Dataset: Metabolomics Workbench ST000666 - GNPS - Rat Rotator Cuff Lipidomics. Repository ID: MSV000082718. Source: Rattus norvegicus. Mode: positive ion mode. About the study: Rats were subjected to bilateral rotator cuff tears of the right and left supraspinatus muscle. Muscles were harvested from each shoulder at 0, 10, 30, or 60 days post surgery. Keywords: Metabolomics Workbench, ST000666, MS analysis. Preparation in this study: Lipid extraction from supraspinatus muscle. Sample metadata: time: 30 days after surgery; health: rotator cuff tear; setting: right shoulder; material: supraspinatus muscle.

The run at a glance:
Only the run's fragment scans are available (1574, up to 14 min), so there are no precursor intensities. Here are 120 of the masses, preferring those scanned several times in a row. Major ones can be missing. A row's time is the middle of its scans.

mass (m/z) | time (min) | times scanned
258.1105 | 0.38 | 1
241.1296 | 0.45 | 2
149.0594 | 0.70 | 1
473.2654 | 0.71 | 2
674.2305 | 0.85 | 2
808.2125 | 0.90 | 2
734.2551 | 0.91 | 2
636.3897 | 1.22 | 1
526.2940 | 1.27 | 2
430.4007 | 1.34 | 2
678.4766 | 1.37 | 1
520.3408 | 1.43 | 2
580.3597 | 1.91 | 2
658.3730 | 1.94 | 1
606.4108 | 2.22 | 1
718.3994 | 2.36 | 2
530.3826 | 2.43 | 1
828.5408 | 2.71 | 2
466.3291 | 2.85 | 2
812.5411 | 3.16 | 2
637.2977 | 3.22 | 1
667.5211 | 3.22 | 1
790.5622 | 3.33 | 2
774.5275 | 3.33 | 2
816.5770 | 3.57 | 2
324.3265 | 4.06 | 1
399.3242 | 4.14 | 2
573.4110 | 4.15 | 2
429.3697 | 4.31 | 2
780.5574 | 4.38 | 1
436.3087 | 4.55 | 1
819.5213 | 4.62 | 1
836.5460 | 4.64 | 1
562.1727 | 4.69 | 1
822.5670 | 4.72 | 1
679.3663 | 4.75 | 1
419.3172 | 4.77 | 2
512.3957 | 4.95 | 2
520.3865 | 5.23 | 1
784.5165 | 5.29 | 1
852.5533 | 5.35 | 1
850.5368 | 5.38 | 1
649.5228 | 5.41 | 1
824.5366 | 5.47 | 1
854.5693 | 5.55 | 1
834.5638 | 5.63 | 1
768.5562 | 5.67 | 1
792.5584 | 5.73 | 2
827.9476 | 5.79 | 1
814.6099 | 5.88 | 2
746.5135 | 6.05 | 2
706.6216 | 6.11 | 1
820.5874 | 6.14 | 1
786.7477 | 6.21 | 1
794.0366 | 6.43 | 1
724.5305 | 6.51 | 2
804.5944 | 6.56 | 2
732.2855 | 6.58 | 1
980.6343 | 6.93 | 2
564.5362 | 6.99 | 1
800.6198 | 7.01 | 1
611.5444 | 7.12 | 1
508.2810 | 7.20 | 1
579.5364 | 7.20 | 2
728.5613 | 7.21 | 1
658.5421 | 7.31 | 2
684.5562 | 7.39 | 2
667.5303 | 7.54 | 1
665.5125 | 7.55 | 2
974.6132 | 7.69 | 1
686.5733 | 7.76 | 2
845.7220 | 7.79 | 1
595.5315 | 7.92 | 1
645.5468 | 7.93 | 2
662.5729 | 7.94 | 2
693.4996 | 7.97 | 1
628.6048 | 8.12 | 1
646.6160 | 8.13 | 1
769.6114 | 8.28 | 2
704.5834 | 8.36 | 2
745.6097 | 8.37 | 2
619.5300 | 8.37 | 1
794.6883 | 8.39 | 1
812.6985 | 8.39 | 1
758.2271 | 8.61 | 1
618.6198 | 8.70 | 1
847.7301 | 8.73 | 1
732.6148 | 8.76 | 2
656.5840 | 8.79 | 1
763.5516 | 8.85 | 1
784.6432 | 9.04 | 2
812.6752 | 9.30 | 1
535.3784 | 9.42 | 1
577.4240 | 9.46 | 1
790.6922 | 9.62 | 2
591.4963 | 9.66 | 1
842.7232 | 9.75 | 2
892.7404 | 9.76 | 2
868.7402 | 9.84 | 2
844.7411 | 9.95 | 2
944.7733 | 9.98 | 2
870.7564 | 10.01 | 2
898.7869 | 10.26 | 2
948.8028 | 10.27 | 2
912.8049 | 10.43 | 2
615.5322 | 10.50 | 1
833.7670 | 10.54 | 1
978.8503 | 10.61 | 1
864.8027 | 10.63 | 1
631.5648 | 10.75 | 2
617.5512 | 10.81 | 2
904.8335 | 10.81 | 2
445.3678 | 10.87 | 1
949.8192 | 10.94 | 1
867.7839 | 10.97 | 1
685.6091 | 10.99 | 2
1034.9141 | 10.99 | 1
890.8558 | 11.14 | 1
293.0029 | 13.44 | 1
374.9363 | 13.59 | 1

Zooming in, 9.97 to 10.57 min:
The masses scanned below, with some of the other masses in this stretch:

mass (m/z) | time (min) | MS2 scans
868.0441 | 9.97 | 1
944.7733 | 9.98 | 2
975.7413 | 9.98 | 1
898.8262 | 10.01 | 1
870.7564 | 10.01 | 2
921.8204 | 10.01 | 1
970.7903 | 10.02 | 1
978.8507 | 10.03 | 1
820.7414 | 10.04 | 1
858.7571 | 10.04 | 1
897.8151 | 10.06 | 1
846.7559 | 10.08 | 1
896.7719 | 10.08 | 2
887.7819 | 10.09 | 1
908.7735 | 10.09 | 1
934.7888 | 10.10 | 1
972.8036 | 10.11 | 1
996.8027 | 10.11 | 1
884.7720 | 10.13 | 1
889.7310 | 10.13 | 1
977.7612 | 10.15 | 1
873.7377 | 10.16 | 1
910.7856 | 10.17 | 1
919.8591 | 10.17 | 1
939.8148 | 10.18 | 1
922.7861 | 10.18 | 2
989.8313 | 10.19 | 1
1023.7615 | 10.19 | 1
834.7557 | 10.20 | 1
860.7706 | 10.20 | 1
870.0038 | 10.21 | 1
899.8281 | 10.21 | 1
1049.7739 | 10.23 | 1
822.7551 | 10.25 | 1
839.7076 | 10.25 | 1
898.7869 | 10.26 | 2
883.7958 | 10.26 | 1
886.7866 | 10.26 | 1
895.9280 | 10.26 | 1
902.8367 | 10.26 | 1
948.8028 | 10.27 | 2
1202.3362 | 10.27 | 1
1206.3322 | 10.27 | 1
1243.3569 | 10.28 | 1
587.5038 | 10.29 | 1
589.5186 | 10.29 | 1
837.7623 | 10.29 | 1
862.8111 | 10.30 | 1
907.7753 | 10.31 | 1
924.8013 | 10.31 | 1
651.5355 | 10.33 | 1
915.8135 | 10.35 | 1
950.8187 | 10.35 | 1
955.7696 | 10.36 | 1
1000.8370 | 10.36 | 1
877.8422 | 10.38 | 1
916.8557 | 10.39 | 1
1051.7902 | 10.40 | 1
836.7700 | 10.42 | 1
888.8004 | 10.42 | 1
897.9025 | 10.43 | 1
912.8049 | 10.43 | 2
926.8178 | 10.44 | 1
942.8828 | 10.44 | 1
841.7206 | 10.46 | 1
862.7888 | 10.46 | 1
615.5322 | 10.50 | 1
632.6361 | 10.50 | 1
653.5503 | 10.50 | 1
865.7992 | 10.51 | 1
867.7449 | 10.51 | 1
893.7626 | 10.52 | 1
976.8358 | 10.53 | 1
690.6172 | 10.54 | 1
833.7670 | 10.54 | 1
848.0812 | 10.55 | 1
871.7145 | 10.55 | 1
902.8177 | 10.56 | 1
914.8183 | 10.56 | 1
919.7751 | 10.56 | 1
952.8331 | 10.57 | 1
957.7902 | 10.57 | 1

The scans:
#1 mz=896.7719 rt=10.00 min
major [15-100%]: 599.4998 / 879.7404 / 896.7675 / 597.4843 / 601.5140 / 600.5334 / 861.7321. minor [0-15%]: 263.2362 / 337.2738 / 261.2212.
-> Lipid: TG 54:6 (C57H98O6, [M+NH4]+).
Assigned peaks:
  m/z 261.2212 C18H29O+
  m/z 263.2362 C18H31O+
  m/z 337.2738 C21H37O3+
  m/z 861.7321 C57H97O5+ (H2O + NH3 lost)
  m/z 879.7404 C57H99O6+ (NH3 lost)
  m/z 896.7675 C57H102NO6+ (precursor)

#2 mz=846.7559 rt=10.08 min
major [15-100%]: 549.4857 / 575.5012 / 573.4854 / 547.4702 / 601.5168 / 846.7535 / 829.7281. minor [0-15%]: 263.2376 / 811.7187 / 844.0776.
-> Lipid: TG 50:3 (C53H96O6, [M+NH4]+).
Assigned peaks:
  m/z 263.2376 C18H31O+
  m/z 547.4702 C35H63O4+
  m/z 549.4857 C35H65O4+
  m/z 575.5012 C37H67O4+
  m/z 601.5168 C39H69O4+
  m/z 811.7187 C53H95O5+ (H2O + NH3 lost)
  m/z 829.7281 C53H97O6+ (NH3 lost)
  m/z 846.7535 C53H100NO6+ (precursor)

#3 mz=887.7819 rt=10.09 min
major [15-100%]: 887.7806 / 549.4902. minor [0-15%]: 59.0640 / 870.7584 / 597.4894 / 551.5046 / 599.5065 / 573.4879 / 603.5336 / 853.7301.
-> Ion formula probably C55H103N2O6+. (p = 0.67).
Assigned peaks:
  m/z 549.4902 C35H65O4+
  m/z 551.5046 C35H67O4+
  m/z 599.5065 C39H67O4+
  m/z 870.7584 C55H100NO6+ (NH3 lost)
  m/z 887.7806 C55H103N2O6+ (precursor)

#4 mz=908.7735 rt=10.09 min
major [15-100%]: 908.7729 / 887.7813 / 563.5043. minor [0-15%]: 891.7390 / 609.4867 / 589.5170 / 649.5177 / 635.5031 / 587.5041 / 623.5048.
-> Level 3: TG 55:7 | C58H98O6 | [M+NH4]+.
Assigned peaks:
  m/z 563.5043 C36H67O4+
  m/z 587.5041 C38H67O4+
  m/z 589.5170 C38H69O4+
  m/z 609.4867 C40H65O4+
  m/z 623.5048 C41H67O4+
  m/z 635.5031 C42H67O4+
  m/z 649.5177 C43H69O4+
  m/z 908.7729 C58H102NO6+ (precursor)

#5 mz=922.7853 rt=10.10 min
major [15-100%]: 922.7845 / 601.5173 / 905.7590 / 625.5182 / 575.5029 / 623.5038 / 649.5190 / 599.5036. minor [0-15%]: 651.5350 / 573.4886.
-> Level 3: TG 56:7 | C59H100O6 | [M+NH4]+.
Assigned peaks:
  m/z 573.4886 C37H65O4+
  m/z 575.5029 C37H67O4+
  m/z 599.5036 C39H67O4+
  m/z 601.5173 C39H69O4+
  m/z 623.5038 C41H67O4+
  m/z 625.5182 C41H69O4+
  m/z 649.5190 C43H69O4+
  m/z 651.5350 C43H71O4+
  m/z 905.7590 C59H101O6+ (NH3 lost)
  m/z 922.7845 C59H104NO6+ (precursor)

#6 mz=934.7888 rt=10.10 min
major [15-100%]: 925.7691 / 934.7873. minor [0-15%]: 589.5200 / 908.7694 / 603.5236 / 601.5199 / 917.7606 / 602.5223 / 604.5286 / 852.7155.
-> The ion is C60H104NO6+.

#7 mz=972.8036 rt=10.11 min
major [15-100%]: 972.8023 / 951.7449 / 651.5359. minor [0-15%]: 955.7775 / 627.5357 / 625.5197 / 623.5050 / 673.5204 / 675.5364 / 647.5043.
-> triacylglycerol; TG 60:10; C63H102O6; [M+NH4]+.
Assigned peaks:
  m/z 623.5050 C41H67O4+
  m/z 625.5197 C41H69O4+
  m/z 627.5357 C41H71O4+
  m/z 647.5043 C43H67O4+
  m/z 651.5359 C43H71O4+
  m/z 673.5204 C45H69O4+
  m/z 675.5364 C45H71O4+
  m/z 955.7775 C63H103O6+ (NH3 lost)
  m/z 972.8023 C63H106NO6+ (precursor)

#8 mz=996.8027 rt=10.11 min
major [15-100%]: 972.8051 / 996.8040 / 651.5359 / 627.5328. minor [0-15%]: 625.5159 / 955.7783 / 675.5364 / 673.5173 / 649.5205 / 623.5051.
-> The ion is C65H106NO6+.

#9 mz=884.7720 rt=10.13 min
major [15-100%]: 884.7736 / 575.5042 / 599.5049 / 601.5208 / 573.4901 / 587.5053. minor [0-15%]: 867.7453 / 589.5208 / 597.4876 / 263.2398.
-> triacylglycerol; TG 53:5; C56H98O6; [M+NH4]+.
Assigned peaks:
  m/z 573.4901 C37H65O4+
  m/z 575.5042 C37H67O4+
  m/z 587.5053 C38H67O4+
  m/z 589.5208 C38H69O4+
  m/z 597.4876 C39H65O4+
  m/z 599.5049 C39H67O4+
  m/z 601.5208 C39H69O4+
  m/z 867.7453 C56H99O6+ (NH3 lost)
  m/z 884.7736 C56H102NO6+ (precursor)

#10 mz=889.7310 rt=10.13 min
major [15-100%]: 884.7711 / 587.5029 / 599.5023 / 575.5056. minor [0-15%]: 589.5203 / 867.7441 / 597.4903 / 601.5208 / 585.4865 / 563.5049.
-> The ion is C56H98NaO6+. This ion alone may not settle the call.

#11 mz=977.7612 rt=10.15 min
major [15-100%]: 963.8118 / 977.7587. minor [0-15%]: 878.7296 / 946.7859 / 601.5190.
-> Elutes with scan 7, and together they fit one molecule, C63H102O6, as [M+NH4]+ there and [M+Na]+ here. The ion is then C63H102NaO6+.

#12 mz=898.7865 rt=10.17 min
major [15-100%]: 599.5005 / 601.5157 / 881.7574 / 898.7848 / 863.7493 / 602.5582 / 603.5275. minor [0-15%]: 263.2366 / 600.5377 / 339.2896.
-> [M+NH4]+ of TG 54:5, C57H100O6 (rule-based lipid annotation).
Assigned peaks:
  m/z 263.2366 C18H31O+
  m/z 339.2896 C21H39O3+
  m/z 600.5377 C39H70NO3+
  m/z 863.7493 C57H99O5+ (H2O + NH3 lost)
  m/z 881.7574 C57H101O6+ (NH3 lost)
  m/z 898.7848 C57H104NO6+ (precursor)

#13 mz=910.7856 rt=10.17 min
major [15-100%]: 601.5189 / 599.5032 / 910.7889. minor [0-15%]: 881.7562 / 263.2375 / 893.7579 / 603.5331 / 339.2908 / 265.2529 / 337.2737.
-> Level 3: TG 55:6 | C58H100O6 | [M+NH4]+.
Assigned peaks:
  m/z 263.2375 C18H31O+
  m/z 599.5032 C39H67O4+
  m/z 601.5189 C39H69O4+
  m/z 603.5331 C39H71O4+
  m/z 881.7562 C57H101O6+ (CH3N lost)
  m/z 893.7579 C58H101O6+ (NH3 lost)
  m/z 910.7889 C58H104NO6+ (precursor)

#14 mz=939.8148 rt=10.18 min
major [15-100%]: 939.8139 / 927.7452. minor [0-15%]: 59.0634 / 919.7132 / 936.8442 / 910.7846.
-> The ion is C59H107N2O6+. This ion alone may not settle the call.

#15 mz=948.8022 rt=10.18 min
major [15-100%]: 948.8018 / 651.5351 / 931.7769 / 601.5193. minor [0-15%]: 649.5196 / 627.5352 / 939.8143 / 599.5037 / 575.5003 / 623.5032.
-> Lipid: TG 58:8 (C61H102O6, [M+NH4]+).
Assigned peaks:
  m/z 599.5037 C39H67O4+
  m/z 601.5193 C39H69O4+
  m/z 623.5032 C41H67O4+
  m/z 627.5352 C41H71O4+
  m/z 649.5196 C43H69O4+
  m/z 651.5351 C43H71O4+
  m/z 931.7769 C61H103O6+ (NH3 lost)
  m/z 948.8018 C61H106NO6+ (precursor)

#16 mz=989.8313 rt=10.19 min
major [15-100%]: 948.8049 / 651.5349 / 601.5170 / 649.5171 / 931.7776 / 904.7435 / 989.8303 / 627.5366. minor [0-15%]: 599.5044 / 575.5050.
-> Ion formula probably C63H109N2O6+. This ion alone may not settle the call. (p = 0.66).
Assigned peaks:
  m/z 575.5050 C37H67O4+
  m/z 599.5044 C39H67O4+
  m/z 627.5366 C41H71O4+
  m/z 931.7776 C61H103O6+ (C2H6N2 lost)
  m/z 948.8049 C61H106NO6+ (C2H3N lost)
  m/z 989.8303 C63H109N2O6+ (precursor)

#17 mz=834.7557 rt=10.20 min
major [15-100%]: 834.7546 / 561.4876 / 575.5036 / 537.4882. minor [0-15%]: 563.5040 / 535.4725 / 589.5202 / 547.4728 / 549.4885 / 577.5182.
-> Level 3: TG 49:2 | C52H96O6 | [M+NH4]+.
Assigned peaks:
  m/z 535.4725 C34H63O4+
  m/z 537.4882 C34H65O4+
  m/z 547.4728 C35H63O4+
  m/z 549.4885 C35H65O4+
  m/z 561.4876 C36H65O4+
  m/z 563.5040 C36H67O4+
  m/z 575.5036 C37H67O4+
  m/z 577.5182 C37H69O4+
  m/z 589.5202 C38H69O4+
  m/z 834.7546 C52H100NO6+ (precursor)

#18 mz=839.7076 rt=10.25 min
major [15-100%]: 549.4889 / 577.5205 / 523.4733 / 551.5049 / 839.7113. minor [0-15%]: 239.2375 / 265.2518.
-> Ion formula probably C52H96NaO6+.

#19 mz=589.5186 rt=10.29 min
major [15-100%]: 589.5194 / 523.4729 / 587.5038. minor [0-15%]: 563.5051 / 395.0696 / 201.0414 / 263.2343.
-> Ion formula probably C38H69O4+. (p = 0.59).
Assigned peaks:
  m/z 523.4729 C33H63O4+ (C5H6 lost)
  m/z 563.5051 C36H67O4+ (C2H2 lost)
  m/z 589.5194 C38H69O4+ (precursor)

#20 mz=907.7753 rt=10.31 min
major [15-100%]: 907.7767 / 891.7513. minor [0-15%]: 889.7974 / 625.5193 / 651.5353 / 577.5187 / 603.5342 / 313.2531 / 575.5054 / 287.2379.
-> Ion formula probably C59H103O6+. This ion alone may not settle the call.

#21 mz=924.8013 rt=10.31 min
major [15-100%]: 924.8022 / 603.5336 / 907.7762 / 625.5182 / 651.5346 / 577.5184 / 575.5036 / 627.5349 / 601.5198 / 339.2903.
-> Level 3: TG 56:6 | C59H102O6 | [M+NH4]+.
Assigned peaks:
  m/z 339.2903 C21H39O3+
  m/z 575.5036 C37H67O4+
  m/z 577.5184 C37H69O4+
  m/z 601.5198 C39H69O4+
  m/z 603.5336 C39H71O4+
  m/z 625.5182 C41H69O4+
  m/z 627.5349 C41H71O4+
  m/z 651.5346 C43H71O4+
  m/z 907.7762 C59H103O6+ (NH3 lost)
  m/z 924.8022 C59H106NO6+ (precursor)

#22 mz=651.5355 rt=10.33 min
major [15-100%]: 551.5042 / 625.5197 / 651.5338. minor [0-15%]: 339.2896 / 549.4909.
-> Likely inorganic or metal-containing ion. (p = 0.80)

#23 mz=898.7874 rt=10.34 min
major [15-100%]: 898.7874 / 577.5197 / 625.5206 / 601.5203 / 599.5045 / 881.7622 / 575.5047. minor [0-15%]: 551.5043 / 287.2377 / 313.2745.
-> Level 3: TG 54:5 | C57H100O6 | [M+NH4]+.
Assigned peaks:
  m/z 287.2377 C20H31O+
  m/z 313.2745 C19H37O3+
  m/z 551.5043 C35H67O4+
  m/z 575.5047 C37H67O4+
  m/z 577.5197 C37H69O4+
  m/z 599.5045 C39H67O4+
  m/z 601.5203 C39H69O4+
  m/z 625.5206 C41H69O4+
  m/z 881.7622 C57H101O6+ (NH3 lost)
  m/z 898.7874 C57H104NO6+ (precursor)

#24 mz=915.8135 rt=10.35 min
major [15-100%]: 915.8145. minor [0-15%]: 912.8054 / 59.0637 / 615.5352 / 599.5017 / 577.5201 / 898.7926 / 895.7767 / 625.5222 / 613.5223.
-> Ion formula probably C57H107N2O6+. This ion alone may not settle the call.

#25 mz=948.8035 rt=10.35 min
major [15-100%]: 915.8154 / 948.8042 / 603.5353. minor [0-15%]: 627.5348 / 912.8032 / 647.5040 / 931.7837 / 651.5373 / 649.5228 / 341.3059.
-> The ion is C61H106NO6+.

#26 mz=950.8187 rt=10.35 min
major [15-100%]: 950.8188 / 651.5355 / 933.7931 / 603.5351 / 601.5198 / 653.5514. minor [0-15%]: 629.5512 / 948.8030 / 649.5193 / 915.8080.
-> The ion is C61H108NO6+. (p = 1.00). Class: Glycerolipids.
Assigned peaks:
  m/z 601.5198 C39H69O4+
  m/z 603.5351 C39H71O4+
  m/z 629.5512 C41H73O4+
  m/z 649.5193 C43H69O4+
  m/z 651.5355 C43H71O4+
  m/z 653.5514 C43H73O4+
  m/z 915.8080 C61H105NO4+•
  m/z 933.7931 C61H105O6+ (NH3 lost)
  m/z 950.8188 C61H108NO6+ (precursor)

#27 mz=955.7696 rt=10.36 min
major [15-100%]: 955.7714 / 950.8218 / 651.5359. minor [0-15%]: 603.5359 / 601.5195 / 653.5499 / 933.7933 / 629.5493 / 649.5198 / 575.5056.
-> Ion formula probably C61H104NaO6+. (p = 0.73).
Assigned peaks:
  m/z 575.5056 C37H67O4+
  m/z 955.7714 C61H104NaO6+ (precursor)

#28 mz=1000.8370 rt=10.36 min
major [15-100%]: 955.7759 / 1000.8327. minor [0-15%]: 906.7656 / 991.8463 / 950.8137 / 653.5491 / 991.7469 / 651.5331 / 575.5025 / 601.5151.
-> Ion C65H110NO6+, likely [M+NH4]+ of C65H106O6; structure open. (p = 1.00). Class: Glycerolipids.
Assigned peaks:
  m/z 651.5331 C43H71O4+
  m/z 653.5491 C43H73O4+
  m/z 906.7656 C59H102O6+•
  m/z 950.8137 C61H108NO6+ (C4H2 lost)
  m/z 955.7759 C63H103O6+ (C2H7N lost)
  m/z 1000.8327 C65H110NO6+ (precursor)

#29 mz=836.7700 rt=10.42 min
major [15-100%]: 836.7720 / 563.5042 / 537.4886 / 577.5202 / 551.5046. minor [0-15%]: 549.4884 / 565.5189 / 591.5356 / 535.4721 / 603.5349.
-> triacylglycerol; TG 49:1; C52H98O6; [M+NH4]+.
Assigned peaks:
  m/z 535.4721 C34H63O4+
  m/z 537.4886 C34H65O4+
  m/z 549.4884 C35H65O4+
  m/z 551.5046 C35H67O4+
  m/z 563.5042 C36H67O4+
  m/z 565.5189 C36H69O4+
  m/z 577.5202 C37H69O4+
  m/z 591.5356 C38H71O4+
  m/z 836.7720 C52H102NO6+ (precursor)

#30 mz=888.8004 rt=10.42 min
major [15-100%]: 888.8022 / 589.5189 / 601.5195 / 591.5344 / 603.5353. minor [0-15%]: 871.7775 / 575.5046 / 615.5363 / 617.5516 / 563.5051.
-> [M+NH4]+ of TG 53:3, C56H102O6 (rule-based lipid annotation).
Assigned peaks:
  m/z 563.5051 C36H67O4+
  m/z 575.5046 C37H67O4+
  m/z 589.5189 C38H69O4+
  m/z 591.5344 C38H71O4+
  m/z 601.5195 C39H69O4+
  m/z 603.5353 C39H71O4+
  m/z 615.5363 C40H71O4+
  m/z 617.5516 C40H73O4+
  m/z 871.7775 C56H103O6+ (NH3 lost)
  m/z 888.8022 C56H106NO6+ (precursor)

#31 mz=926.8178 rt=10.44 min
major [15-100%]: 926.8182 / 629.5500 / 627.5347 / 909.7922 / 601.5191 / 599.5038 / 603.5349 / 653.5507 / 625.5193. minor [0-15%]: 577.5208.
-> [M+NH4]+ of TG 56:5, C59H104O6 (rule-based lipid annotation). Sum composition; the individual chains are not resolved.
Assigned peaks:
  m/z 577.5208 C37H69O4+
  m/z 599.5038 C39H67O4+
  m/z 601.5191 C39H69O4+
  m/z 603.5349 C39H71O4+
  m/z 625.5193 C41H69O4+
  m/z 627.5347 C41H71O4+
  m/z 629.5500 C41H73O4+
  m/z 653.5507 C43H73O4+
  m/z 909.7922 C59H105O6+ (NH3 lost)
  m/z 926.8182 C59H108NO6+ (precursor)

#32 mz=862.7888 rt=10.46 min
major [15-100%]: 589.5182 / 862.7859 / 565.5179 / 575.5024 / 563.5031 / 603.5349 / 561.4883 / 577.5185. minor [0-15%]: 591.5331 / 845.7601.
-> triacylglycerol; TG 51:2; C54H100O6; [M+NH4]+.
Assigned peaks:
  m/z 561.4883 C36H65O4+
  m/z 563.5031 C36H67O4+
  m/z 565.5179 C36H69O4+
  m/z 575.5024 C37H67O4+
  m/z 577.5185 C37H69O4+
  m/z 589.5182 C38H69O4+
  m/z 591.5331 C38H71O4+
  m/z 603.5349 C39H71O4+
  m/z 845.7601 C54H101O6+ (NH3 lost)
  m/z 862.7859 C54H104NO6+ (precursor)

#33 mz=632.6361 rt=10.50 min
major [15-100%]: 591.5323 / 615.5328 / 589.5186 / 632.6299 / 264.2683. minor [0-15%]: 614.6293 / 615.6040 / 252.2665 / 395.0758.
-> Likely inorganic or metal-containing ion. (p = 0.80)

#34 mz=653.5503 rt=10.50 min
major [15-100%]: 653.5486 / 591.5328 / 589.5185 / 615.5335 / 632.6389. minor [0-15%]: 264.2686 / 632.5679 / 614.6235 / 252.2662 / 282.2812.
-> Likely inorganic or metal-containing ion. (p = 0.65)

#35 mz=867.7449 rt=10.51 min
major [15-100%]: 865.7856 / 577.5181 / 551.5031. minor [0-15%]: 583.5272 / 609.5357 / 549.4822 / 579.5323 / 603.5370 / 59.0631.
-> Elutes with scan 32, and together they fit one molecule, C54H100O6, as [M+NH4]+ there and [M+Na]+ here. The ion is then C54H100NaO6+.

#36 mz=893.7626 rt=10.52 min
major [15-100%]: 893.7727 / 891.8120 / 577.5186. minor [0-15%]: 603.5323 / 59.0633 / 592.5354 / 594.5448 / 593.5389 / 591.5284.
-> Ion formula probably C56H102NaO6+. This ion alone may not settle the call.

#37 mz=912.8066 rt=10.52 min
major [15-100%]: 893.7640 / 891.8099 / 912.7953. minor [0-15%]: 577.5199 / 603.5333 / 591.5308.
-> The ion is C58H106NO6+. This scan alone may not settle the call. Some main peaks are unassigned, so the spectrum may be mixed.

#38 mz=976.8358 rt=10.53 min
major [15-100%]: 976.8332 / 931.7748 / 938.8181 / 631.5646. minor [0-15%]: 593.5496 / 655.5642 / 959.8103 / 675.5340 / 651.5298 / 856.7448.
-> The ion is C63H110NO6+. (p = 0.99). Class: Glycerolipids.
Assigned peaks:
  m/z 593.5496 C38H73O4+
  m/z 631.5646 C41H75O4+
  m/z 655.5642 C43H75O4+
  m/z 675.5340 C45H71O4+
  m/z 856.7448 C54H98NO6+
  m/z 931.7748 C61H103O6+ (C2H7N lost)
  m/z 938.8181 C60H108NO6+ (C3H2 lost)
  m/z 959.8103 C63H107O6+ (NH3 lost)
  m/z 976.8332 C63H110NO6+ (precursor)

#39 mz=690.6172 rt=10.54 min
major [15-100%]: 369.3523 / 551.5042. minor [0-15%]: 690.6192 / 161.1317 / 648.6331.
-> The ion is C47H80NO2+. (p = 1.00). Class: Steroids and steroid derivatives.
Assigned peaks:
  m/z 369.3523 C27H45+
  m/z 551.5042 C38H65NO+•
  m/z 690.6192 C47H80NO2+ (precursor)

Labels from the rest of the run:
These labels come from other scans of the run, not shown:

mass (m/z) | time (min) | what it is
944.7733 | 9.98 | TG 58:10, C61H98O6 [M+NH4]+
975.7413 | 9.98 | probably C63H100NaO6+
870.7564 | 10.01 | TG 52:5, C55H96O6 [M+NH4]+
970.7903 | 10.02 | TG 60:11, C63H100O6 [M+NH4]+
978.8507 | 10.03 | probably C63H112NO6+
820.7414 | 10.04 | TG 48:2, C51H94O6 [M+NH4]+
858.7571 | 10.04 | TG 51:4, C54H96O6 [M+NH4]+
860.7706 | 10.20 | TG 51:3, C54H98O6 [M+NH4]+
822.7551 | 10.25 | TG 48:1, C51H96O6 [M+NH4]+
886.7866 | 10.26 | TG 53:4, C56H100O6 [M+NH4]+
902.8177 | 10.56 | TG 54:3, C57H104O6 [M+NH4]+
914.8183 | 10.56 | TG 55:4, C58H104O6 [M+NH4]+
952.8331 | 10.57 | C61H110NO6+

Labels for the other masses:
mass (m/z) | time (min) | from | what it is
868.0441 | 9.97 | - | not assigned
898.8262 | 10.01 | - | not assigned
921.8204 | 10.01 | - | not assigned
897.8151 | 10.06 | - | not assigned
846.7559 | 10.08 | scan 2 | TG 50:3, C53H96O6 [M+NH4]+
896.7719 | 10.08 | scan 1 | TG 54:6, C57H98O6 [M+NH4]+
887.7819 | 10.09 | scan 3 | tentatively C55H103N2O6+
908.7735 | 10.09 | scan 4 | TG 55:7, C58H98O6 [M+NH4]+
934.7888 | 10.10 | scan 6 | probably C60H104NO6+
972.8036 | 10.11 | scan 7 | TG 60:10, C63H102O6 [M+NH4]+
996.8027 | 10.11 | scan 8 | probably C65H106NO6+
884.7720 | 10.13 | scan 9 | TG 53:5, C56H98O6 [M+NH4]+
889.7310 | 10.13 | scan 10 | probably C56H98NaO6+
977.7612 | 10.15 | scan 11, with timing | probably [M+Na]+ of the molecule that gives 972.8036 (TG 60:10)
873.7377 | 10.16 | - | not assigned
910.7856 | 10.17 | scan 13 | TG 55:6, C58H100O6 [M+NH4]+
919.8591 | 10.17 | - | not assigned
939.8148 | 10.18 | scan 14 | probably C59H107N2O6+
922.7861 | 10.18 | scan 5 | TG 56:7, C59H100O6 [M+NH4]+
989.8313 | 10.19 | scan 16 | tentatively C63H109N2O6+
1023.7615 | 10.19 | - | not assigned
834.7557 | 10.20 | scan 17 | TG 49:2, C52H96O6 [M+NH4]+
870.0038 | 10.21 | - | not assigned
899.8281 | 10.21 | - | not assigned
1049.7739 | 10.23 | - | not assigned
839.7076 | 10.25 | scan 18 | tentatively C52H96NaO6+
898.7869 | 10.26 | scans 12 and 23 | TG 54:5, C57H100O6 [M+NH4]+
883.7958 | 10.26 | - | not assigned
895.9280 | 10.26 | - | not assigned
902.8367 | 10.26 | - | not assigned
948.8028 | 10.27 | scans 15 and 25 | TG 58:8, C61H102O6 [M+NH4]+
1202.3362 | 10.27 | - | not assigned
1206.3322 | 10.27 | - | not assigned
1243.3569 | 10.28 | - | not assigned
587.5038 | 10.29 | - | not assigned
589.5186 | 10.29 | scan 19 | tentatively C38H69O4+
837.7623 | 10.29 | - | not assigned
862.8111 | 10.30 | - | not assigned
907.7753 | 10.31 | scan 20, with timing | probably [M+H]+ of the molecule that gives 924.8013 (TG 56:6)
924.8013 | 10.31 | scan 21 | TG 56:6, C59H102O6 [M+NH4]+
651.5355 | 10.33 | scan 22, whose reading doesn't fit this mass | not assigned
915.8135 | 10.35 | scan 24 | tentatively C57H107N2O6+
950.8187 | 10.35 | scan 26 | C61H108NO6+
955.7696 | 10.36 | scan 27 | tentatively C61H104NaO6+
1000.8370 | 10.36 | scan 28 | probably C65H106O6 [M+NH4]+
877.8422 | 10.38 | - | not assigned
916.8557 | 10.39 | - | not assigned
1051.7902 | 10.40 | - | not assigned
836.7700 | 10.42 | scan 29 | TG 49:1, C52H98O6 [M+NH4]+
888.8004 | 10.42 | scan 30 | TG 53:3, C56H102O6 [M+NH4]+
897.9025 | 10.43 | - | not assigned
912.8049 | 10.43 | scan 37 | probably C58H106NO6+ (the spectrum may be mixed)
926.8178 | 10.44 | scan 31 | TG 56:5, C59H104O6 [M+NH4]+
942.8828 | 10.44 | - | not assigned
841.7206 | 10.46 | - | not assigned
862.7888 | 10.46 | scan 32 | TG 51:2, C54H100O6 [M+NH4]+
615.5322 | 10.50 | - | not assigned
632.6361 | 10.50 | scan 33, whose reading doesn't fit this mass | not assigned
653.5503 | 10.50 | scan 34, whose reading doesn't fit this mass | not assigned
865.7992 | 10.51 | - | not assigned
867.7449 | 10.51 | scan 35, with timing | probably [M+Na]+ of the molecule that gives 862.7888 (TG 51:2)
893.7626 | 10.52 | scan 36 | tentatively C56H102NaO6+
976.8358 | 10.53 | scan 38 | C63H110NO6+
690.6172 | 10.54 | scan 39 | C47H80NO2+
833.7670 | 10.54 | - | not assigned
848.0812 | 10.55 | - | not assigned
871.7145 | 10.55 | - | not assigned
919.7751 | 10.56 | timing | probably [M+Na]+ of the molecule that gives 914.8183 (TG 55:4)
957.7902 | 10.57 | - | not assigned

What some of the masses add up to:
- At 10.11 min, 2 masses probably come from one molecule, TG 60:10 (C63H102O6): 972.8036 [M+NH4]+ and 977.7612 [M+Na]+.
- At 10.31 min, 2 masses probably come from one molecule, TG 56:6 (C59H102O6): 924.8013 [M+NH4]+ and 907.7753 [M+H]+.
- At 10.46 min, 2 masses probably come from one molecule, TG 51:2 (C54H100O6): 862.7888 [M+NH4]+ and 867.7449 [M+Na]+.
- At 10.56 min, 2 masses probably come from one molecule, TG 55:4 (C58H104O6): 914.8183 [M+NH4]+ and 919.7751 [M+Na]+.